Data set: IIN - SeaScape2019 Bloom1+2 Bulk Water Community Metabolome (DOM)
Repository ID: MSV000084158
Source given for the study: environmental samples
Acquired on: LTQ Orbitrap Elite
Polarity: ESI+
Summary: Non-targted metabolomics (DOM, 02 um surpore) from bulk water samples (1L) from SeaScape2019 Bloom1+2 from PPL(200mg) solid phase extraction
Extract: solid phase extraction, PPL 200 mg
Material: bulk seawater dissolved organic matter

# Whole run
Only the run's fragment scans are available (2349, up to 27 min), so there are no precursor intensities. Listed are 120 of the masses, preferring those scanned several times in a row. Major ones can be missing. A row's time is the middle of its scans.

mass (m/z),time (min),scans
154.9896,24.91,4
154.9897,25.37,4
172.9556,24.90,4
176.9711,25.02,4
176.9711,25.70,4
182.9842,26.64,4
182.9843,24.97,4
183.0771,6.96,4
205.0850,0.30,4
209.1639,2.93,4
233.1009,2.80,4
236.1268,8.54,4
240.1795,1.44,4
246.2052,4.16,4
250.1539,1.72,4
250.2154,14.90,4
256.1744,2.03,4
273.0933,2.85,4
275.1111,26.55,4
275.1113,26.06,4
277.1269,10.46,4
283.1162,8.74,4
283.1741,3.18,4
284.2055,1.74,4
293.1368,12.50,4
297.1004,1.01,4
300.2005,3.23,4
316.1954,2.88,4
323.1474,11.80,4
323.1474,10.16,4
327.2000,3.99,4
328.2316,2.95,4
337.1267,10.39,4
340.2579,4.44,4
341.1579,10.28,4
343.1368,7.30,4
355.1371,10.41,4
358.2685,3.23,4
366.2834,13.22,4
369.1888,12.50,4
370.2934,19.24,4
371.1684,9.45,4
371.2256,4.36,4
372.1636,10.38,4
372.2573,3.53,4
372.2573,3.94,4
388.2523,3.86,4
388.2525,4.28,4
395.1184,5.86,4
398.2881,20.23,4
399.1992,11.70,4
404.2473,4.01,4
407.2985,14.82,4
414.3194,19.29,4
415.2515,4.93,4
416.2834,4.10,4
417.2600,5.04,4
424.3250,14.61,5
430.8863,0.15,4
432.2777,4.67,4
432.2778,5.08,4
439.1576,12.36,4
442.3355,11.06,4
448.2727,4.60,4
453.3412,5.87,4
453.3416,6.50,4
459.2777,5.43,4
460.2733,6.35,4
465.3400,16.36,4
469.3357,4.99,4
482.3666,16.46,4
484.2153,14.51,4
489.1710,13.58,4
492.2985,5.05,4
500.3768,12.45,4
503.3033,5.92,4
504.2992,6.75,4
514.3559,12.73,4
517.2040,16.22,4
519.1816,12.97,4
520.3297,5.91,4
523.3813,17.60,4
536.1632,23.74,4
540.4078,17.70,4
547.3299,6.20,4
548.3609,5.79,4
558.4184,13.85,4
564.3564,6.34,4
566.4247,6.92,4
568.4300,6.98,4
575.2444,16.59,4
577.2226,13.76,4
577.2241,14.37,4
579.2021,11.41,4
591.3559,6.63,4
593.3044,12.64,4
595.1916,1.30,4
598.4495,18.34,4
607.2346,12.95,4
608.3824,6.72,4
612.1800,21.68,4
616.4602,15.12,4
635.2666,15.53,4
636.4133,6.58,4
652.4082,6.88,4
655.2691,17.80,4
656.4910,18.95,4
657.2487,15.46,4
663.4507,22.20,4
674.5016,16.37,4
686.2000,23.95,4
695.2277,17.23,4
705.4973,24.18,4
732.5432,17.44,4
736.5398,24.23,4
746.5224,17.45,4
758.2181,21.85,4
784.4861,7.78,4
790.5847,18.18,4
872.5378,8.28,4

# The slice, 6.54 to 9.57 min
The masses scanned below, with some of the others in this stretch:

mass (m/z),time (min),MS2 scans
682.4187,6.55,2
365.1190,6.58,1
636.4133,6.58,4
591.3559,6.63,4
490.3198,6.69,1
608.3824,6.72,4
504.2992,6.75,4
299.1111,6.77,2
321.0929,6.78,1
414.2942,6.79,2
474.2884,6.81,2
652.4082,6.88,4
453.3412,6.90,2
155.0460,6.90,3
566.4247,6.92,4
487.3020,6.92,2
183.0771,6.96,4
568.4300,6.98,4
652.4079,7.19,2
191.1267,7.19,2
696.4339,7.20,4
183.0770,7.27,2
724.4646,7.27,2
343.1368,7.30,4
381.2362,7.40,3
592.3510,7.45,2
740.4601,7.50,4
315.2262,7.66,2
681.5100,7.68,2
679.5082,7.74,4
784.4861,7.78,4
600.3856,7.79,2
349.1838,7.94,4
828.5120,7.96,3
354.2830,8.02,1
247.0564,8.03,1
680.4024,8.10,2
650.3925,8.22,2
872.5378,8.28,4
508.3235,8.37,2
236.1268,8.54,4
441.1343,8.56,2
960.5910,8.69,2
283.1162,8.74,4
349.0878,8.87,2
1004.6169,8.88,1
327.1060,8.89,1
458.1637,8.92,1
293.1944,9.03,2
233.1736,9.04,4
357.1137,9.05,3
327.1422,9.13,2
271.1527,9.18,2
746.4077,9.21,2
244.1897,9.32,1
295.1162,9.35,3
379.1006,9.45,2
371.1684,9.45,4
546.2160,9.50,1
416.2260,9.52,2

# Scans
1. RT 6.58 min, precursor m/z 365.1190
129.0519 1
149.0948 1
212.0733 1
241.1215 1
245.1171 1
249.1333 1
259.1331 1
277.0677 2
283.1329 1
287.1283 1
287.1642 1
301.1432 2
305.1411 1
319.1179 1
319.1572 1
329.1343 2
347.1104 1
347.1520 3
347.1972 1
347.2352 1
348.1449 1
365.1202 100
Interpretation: Ion formula probably C16H22NaO8+.

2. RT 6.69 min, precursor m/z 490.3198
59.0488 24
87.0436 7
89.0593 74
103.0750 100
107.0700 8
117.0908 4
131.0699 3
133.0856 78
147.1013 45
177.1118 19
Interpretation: [M+NH4]+ of C21H44O11, probably COCCOCCOCCOCCOCCOCCOCCOCCOCCOCCO. Confidence 0.75.
Ranked candidates for C21H44O11 [M+NH4]+: COCCOCCOCCOCCOCCOCCOCCOCCOCCOCCO, p=75% | none of these, p=25%
Peaks: 177.1118 C8H17O4+ | 147.1013 C7H15O3+ from *CCOCCOCCOC | 133.0856 C6H13O3+ | 107.0700 C4H11O3+ from *OCCOCCO | 103.0750 C5H11O2+ from *CCOCCOC | 89.0593 C4H9O2+ | 87.0436 C4H7O2+ | 59.0488 C3H7O+

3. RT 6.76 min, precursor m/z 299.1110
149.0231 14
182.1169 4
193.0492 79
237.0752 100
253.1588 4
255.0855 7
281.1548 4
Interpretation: Tentatively O=C(OCCO)c1ccc(C(=O)OCCOCCO)cc1 (C14H18O7, [M+H]+). Confidence 0.65.
Ranked candidates for C14H18O7 [M+H]+: O=C(OCCO)c1ccc(C(=O)OCCOCCO)cc1, p=65% | none of these, p=35%
Peaks: 255.0855 C12H15O6+ (C2H4O lost) | 237.0752 C12H13O5+ (C2H6O2 lost) | 193.0492 C10H9O4+ | 149.0231 C8H5O3+

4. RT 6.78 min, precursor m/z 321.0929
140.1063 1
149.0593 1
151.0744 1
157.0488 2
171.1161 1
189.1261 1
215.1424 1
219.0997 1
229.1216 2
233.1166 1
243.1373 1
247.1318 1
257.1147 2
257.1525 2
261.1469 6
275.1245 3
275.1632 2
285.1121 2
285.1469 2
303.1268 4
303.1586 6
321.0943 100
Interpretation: Appears at about the same time as scan 3, and together they fit one molecule, C14H18O7, as [M+H]+ there and [M+Na]+ here. That would make the ion C14H18NaO7+.

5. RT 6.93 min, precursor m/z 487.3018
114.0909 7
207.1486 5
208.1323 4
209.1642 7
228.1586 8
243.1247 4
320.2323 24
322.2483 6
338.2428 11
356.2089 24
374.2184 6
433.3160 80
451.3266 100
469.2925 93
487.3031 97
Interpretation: Mass differences fit H2O to 469.2925, HCl to 451.3266. Small ions: 114.0909 C6H12NO+. Ranked ion formulas (unconfirmed): C24H44ClN4O4+ 0.13. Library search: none.

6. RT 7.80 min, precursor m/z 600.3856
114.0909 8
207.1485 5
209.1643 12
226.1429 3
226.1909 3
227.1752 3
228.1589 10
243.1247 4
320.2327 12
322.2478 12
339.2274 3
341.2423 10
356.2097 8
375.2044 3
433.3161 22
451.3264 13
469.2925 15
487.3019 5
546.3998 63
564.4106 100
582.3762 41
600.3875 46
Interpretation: Mass differences fit H2O to 582.3762, HCl to 564.4106. Small ions: 114.0909 C6H12NO+. No formula scored well. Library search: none.

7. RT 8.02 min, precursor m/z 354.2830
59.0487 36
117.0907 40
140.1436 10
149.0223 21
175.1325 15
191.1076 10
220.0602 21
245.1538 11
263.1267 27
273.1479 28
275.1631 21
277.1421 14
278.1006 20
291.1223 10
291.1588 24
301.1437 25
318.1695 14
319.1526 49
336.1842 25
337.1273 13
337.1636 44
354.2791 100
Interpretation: Small ions: 117.0907 C6H13O2+, 59.0487 C3H7O+. No formula scored well. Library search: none.

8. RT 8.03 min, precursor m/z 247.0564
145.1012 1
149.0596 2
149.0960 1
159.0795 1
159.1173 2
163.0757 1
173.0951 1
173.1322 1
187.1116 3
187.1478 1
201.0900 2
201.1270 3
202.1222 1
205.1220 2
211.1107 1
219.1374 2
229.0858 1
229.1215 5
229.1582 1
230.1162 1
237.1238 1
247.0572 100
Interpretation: Ion formula probably C6H16O8P+. The call may need more than this one scan.

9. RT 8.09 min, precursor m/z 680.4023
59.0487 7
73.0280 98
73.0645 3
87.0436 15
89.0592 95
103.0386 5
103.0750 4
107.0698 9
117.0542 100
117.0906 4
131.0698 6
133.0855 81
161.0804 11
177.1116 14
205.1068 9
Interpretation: Ion C29H62NO16+, likely [M+NH4]+ of C29H58O16; structure open. Confidence 0.89.
Ranked candidates for C29H58O16 [M+NH4]+: O=COCCOCCOCCOCCOCCOCCOCCOCCOCCOCCOCCOCCOCCOCCO (in silico), p=18% | O=C(O)CCOCCOCCOCCOCCOCCOCCOCCOCCOCCOCCOCCOCCOCCO, p=7% | COC(=O)COCCOCCOCCOCCOCCOCCOCCOCCOCCOCCOCCOCCOCCO, p=4% | none of these, p=71%
Peaks: 205.1068 C9H17O5+ | 177.1116 C8H17O4+ | 161.0804 C7H13O4+ | 133.0855 C6H13O3+ | 131.0698 C6H11O3+ | 117.0906 C6H13O2+ | 117.0542 C5H9O3+ | 107.0698 C4H11O3+ | 103.0386 C4H7O3+ | 89.0592 C4H9O2+ | 87.0436 C4H7O2+ | 73.0280 C3H5O2+ | 59.0487 C3H7O+

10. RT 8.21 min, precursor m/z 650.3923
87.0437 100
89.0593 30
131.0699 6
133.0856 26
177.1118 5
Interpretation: [M+NH4]+ of C28H56O15, probably CC(=O)OCCOCCOCCOCCOCCOCCOCCOCCOCCOCCOCCOCCOCCO. Confidence 0.75.
Ranked candidates for C28H56O15 [M+NH4]+: CC(=O)OCCOCCOCCOCCOCCOCCOCCOCCOCCOCCOCCOCCOCCO, p=75% | none of these, p=25%
Peaks: 177.1118 C8H17O4+ | 133.0856 C6H13O3+ | 131.0699 C6H11O3+ | 89.0593 C4H9O2+ | 87.0437 C4H7O2+

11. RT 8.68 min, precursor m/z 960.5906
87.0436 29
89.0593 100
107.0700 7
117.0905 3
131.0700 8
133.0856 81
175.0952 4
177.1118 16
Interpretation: [M+NH4]+ of C42H86O22, probably OCCOCCOCCOCCOCCOCCOCCOCCOCCOCCOCCOCCOCCOCCOCCOCCOCCOCCOCCOCCOCCO. Confidence 0.77.
Ranked candidates for C42H86O22 [M+NH4]+: OCCOCCOCCOCCOCCOCCOCCOCCOCCOCCOCCOCCOCCOCCOCCOCCOCCOCCOCCOCCOCCO, p=77% | none of these, p=23%
Peaks: 177.1118 C8H17O4+ from *CCOCCOCCOCCO | 175.0952 C8H15O4+ | 133.0856 C6H13O3+ from *CCOCCOCCO | 131.0700 C6H11O3+ | 107.0700 C4H11O3+ from *OCCOCCO | 89.0593 C4H9O2+ from *CCOCCO | 87.0436 C4H7O2+

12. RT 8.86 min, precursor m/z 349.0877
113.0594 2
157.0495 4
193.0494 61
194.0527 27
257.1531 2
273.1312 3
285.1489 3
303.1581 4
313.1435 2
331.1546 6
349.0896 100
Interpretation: Ion C15H18NaO8+, likely [M+Na]+ of C15H18O8; structure open. Another ion of the same compound would help confirm this. Confidence 0.88.
Peaks: 349.0896 C15H18NaO8+ precursor | 193.0494 C10H9O4+ | 157.0495 C7H9O4+

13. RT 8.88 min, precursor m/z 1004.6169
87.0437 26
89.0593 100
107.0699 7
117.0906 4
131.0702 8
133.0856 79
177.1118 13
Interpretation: [M+NH4]+ of C44H90O23, probably OCCOCCOCCOCCOCCOCCOCCOCCOCCOCCOCCOCCOCCOCCOCCOCCOCCOCCOCCOCCOCCOCCO. Confidence 0.75.
Ranked candidates for C44H90O23 [M+NH4]+: OCCOCCOCCOCCOCCOCCOCCOCCOCCOCCOCCOCCOCCOCCOCCOCCOCCOCCOCCOCCOCCOCCO, p=75% | none of these, p=25%
Peaks: 177.1118 C8H17O4+ from *CCOCCOCCOCCO | 133.0856 C6H13O3+ from *CCOCCOCCO | 131.0702 C6H11O3+ | 107.0699 C4H11O3+ from *OCCOCCO | 89.0593 C4H9O2+ from *CCOCCO | 87.0437 C4H7O2+

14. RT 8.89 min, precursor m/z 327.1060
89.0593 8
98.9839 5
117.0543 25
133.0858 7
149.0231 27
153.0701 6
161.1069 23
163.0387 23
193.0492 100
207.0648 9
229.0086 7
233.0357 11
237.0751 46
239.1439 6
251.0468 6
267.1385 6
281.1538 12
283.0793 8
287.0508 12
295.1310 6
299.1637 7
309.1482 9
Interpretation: Comes out with scan 12, and together they fit one molecule, C15H18O8, as [M+Na]+ there and [M+H]+ here. The ion is then C15H19O8+.
Peaks: 237.0751 C12H13O5+ (C3H6O3 lost) | 207.0648 C11H11O4+ | 193.0492 C10H9O4+ | 163.0387 C9H7O3+ | 153.0701 C12H9+ | 149.0231 C8H5O3+ | 133.0858 C6H13O3+ | 117.0543 C5H9O3+ | 89.0593 C4H9O2+

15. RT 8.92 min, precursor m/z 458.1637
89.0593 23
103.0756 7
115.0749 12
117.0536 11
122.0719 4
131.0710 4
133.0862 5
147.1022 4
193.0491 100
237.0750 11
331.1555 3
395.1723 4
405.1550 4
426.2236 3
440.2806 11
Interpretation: Ion C20H28NO11+, likely [M+NH4]+ of C20H24O11; structure open. Confidence 0.84.
Peaks: 237.0750 C12H13O5+ | 193.0491 C10H9O4+ | 133.0862 C6H13O3+ | 117.0536 C5H9O3+ | 115.0749 C6H11O2+ | 103.0756 C5H11O2+ | 89.0593 C4H9O2+

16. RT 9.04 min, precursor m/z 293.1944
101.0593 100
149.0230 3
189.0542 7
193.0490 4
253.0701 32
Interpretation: Ion C14H29O6+, likely [M+H]+ of C14H28O6; structure open. Confidence 0.90.
Peaks: 101.0593 C5H9O2+

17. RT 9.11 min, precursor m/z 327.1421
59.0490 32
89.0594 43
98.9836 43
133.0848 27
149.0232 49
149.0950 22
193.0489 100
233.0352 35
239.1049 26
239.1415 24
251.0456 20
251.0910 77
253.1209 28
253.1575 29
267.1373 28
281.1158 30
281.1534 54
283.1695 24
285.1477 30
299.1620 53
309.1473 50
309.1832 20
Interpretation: Ion formula probably C16H23O7+.

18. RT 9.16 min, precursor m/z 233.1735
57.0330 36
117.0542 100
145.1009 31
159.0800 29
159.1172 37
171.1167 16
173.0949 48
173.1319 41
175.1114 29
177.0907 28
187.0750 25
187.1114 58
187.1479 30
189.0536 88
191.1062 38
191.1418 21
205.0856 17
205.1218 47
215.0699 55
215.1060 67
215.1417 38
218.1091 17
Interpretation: Ion C12H25O4+, likely [M+H]+ of C12H24O4; structure open.

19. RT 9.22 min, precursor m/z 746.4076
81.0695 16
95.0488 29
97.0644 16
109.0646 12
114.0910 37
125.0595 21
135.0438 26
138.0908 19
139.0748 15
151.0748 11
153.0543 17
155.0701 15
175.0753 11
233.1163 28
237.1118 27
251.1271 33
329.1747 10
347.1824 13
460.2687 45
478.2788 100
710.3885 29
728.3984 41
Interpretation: Ion C40H60NO12+, likely [M+H]+ of C40H59NO12; structure open. Confidence 0.75.
Peaks: 728.3984 C40H58NO11+ (H2O lost) | 710.3885 C40H56NO10+ (2 H2O lost) | 478.2788 C26H40NO7+ | 460.2687 C26H38NO6+ | 329.1747 C20H25O4+ | 251.1271 C14H19O4+ | 237.1118 C13H17O4+ | 233.1163 C14H17O3+ | 175.0753 C11H11O2+ | 155.0701 C8H11O3+ | 153.0543 C8H9O3+ | 151.0748 C9H11O2+ | 139.0748 C8H11O2+ | 138.0908 C8H12NO+ | 135.0438 C8H7O2+ | 125.0595 C7H9O2+ | 114.0910 C6H12NO+ | 109.0646 C7H9O+ | 97.0644 C6H9O+ | 95.0488 C6H7O+ | 81.0695 C6H9+

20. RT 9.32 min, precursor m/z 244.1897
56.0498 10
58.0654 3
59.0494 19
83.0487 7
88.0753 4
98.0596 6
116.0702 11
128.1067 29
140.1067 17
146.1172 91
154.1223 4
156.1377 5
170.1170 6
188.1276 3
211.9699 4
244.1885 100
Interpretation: Tentatively CC(C)(O)CON1C(C)(C)CC(=O)CC1(C)C (C13H25NO3, [M+H]+). Confidence 0.63.
Ranked candidates for C13H25NO3 [M+H]+: CC(C)(O)CON1C(C)(C)CC(=O)CC1(C)C, p=63% | CC(C)(O)CON1CCC(=O)C(C)(C)C1(C)C, p=7% | none of these, p=30%
Peaks: 244.1885 C13H26NO3+ precursor | 170.1170 C9H16NO2+ (C4H10O lost) | 156.1377 C9H18NO+ (C4H8O2 lost) | 154.1223 C9H16NO+ (C4H10O2 lost) | 146.1172 C7H16NO2+ (C6H10O lost) | 140.1067 C8H14NO+ | 128.1067 C7H14NO+ | 116.0702 C5H10NO2+ | 98.0596 C5H8NO+ | 88.0753 C4H10NO+ | 83.0487 C5H7O+ | 59.0494 C3H7O+ | 56.0498 C3H6N+

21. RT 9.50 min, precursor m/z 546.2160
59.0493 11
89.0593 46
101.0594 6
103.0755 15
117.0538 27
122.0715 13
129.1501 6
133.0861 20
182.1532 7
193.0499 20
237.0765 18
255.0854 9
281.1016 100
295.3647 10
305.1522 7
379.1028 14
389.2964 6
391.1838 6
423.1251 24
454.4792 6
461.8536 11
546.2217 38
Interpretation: Ion C24H36NO13+, likely [M+NH4]+ of C24H32O13; structure open. Confidence 0.89.
Peaks: 546.2217 C24H36NO13+ precursor | 305.1522 C21H21O2+ | 281.1016 C14H17O6+ | 255.0854 C12H15O6+ | 193.0499 C10H9O4+ | 182.1532 C11H20NO+ | 133.0861 C6H13O3+ | 122.0715 C8H10O+• | 117.0538 C5H9O3+ | 103.0755 C5H11O2+ | 101.0594 C5H9O2+ | 89.0593 C4H9O2+ | 59.0493 C3H7O+

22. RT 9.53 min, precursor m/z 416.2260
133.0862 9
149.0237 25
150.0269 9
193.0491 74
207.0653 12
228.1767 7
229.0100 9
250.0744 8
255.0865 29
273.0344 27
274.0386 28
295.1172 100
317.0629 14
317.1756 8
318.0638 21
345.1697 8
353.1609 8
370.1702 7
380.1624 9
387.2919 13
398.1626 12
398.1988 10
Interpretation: Ion formula probably C20H34NO8+. A better scan would help confirm this.

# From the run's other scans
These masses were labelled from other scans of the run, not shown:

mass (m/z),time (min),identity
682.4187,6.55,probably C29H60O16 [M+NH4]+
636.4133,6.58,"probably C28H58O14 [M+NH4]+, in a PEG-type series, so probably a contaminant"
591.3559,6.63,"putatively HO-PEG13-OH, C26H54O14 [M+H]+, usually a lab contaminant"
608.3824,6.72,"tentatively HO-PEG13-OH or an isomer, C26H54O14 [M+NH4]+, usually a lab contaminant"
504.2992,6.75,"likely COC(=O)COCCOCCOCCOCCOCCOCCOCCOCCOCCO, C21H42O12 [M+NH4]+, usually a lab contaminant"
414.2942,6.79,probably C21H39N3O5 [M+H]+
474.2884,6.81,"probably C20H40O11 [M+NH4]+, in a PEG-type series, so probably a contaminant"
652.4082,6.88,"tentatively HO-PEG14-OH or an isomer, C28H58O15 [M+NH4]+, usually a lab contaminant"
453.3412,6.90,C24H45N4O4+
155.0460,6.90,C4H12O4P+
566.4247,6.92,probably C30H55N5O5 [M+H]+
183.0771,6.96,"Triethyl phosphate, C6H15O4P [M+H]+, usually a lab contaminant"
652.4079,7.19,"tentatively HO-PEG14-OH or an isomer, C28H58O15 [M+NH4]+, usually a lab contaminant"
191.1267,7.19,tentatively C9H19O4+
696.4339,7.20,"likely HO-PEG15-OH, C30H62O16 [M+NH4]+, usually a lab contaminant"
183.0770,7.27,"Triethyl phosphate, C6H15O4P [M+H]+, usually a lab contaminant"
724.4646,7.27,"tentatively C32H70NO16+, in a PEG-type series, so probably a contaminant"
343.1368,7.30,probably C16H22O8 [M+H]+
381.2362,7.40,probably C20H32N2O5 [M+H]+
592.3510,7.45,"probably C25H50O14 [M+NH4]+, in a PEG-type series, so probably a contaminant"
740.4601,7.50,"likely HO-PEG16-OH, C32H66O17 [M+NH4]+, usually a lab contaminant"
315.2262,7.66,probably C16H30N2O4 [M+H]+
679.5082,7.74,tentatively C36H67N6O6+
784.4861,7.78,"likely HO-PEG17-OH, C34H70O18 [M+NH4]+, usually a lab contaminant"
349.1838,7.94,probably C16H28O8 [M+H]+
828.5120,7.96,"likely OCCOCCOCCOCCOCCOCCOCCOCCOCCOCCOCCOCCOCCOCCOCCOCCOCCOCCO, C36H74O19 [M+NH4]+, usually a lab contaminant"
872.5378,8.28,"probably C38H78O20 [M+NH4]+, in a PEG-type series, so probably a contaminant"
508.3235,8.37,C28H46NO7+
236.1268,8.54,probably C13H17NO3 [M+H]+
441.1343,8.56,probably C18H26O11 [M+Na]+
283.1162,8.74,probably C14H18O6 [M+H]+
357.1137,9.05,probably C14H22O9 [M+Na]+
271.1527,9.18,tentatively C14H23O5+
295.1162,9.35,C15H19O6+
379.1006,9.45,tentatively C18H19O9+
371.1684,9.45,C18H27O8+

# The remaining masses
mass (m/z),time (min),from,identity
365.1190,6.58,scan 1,tentatively C16H22NaO8+
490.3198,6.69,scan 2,"likely COCCOCCOCCOCCOCCOCCOCCOCCOCCOCCO, C21H44O11 [M+NH4]+, usually a lab contaminant"
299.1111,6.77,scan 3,"tentatively O=C(OCCO)c1ccc(C(=O)OCCOCCO)cc1, C14H18O7 [M+H]+, usually a lab contaminant"
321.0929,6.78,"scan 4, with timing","probably [M+Na]+ of the molecule that gives 299.1111 (tentatively O=C(OCCO)c1ccc(C(=O)OCCOCCO)cc1), usually a lab contaminant"
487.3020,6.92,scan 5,unknown
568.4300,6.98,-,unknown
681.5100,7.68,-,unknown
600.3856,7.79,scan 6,unknown
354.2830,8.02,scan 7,unknown
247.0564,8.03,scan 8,tentatively C6H16O8P+
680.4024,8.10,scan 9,"probably C29H58O16 [M+NH4]+, in a PEG-type series, so probably a contaminant"
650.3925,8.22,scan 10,"likely CC(=O)OCCOCCOCCOCCOCCOCCOCCOCCOCCOCCOCCOCCOCCO, C28H56O15 [M+NH4]+, usually a lab contaminant"
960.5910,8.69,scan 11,"likely OCCOCCOCCOCCOCCOCCOCCOCCOCCOCCOCCOCCOCCOCCOCCOCCOCCOCCOCCOCCOCCO, C42H86O22 [M+NH4]+, usually a lab contaminant"
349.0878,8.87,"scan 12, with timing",probably [M+Na]+ of the molecule that gives 327.1060 (C15H18O8)
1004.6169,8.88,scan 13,"likely OCCOCCOCCOCCOCCOCCOCCOCCOCCOCCOCCOCCOCCOCCOCCOCCOCCOCCOCCOCCOCCOCCO, C44H90O23 [M+NH4]+, usually a lab contaminant"
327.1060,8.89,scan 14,probably C15H18O8 [M+H]+
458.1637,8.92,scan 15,probably C20H24O11 [M+NH4]+
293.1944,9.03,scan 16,probably C14H28O6 [M+H]+
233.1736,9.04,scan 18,probably C12H24O4 [M+H]+
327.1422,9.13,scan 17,tentatively C16H23O7+
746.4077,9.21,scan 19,probably C40H59NO12 [M+H]+
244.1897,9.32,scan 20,"tentatively CC(C)(O)CON1C(C)(C)CC(=O)CC1(C)C, C13H25NO3 [M+H]+, usually a lab contaminant"
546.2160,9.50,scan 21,probably C24H32O13 [M+NH4]+
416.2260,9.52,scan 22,tentatively C20H34NO8+

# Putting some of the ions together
- At 6.77 min, 2 masses probably come from one molecule, tentatively O=C(OCCO)c1ccc(C(=O)OCCOCCO)cc1 (C14H18O7), usually a lab contaminant: 299.1111 [M+H]+ and 321.0929 [M+Na]+.
- At 8.89 min, 2 masses probably come from one molecule, C15H18O8: 327.1060 [M+H]+ and 349.0878 [M+Na]+.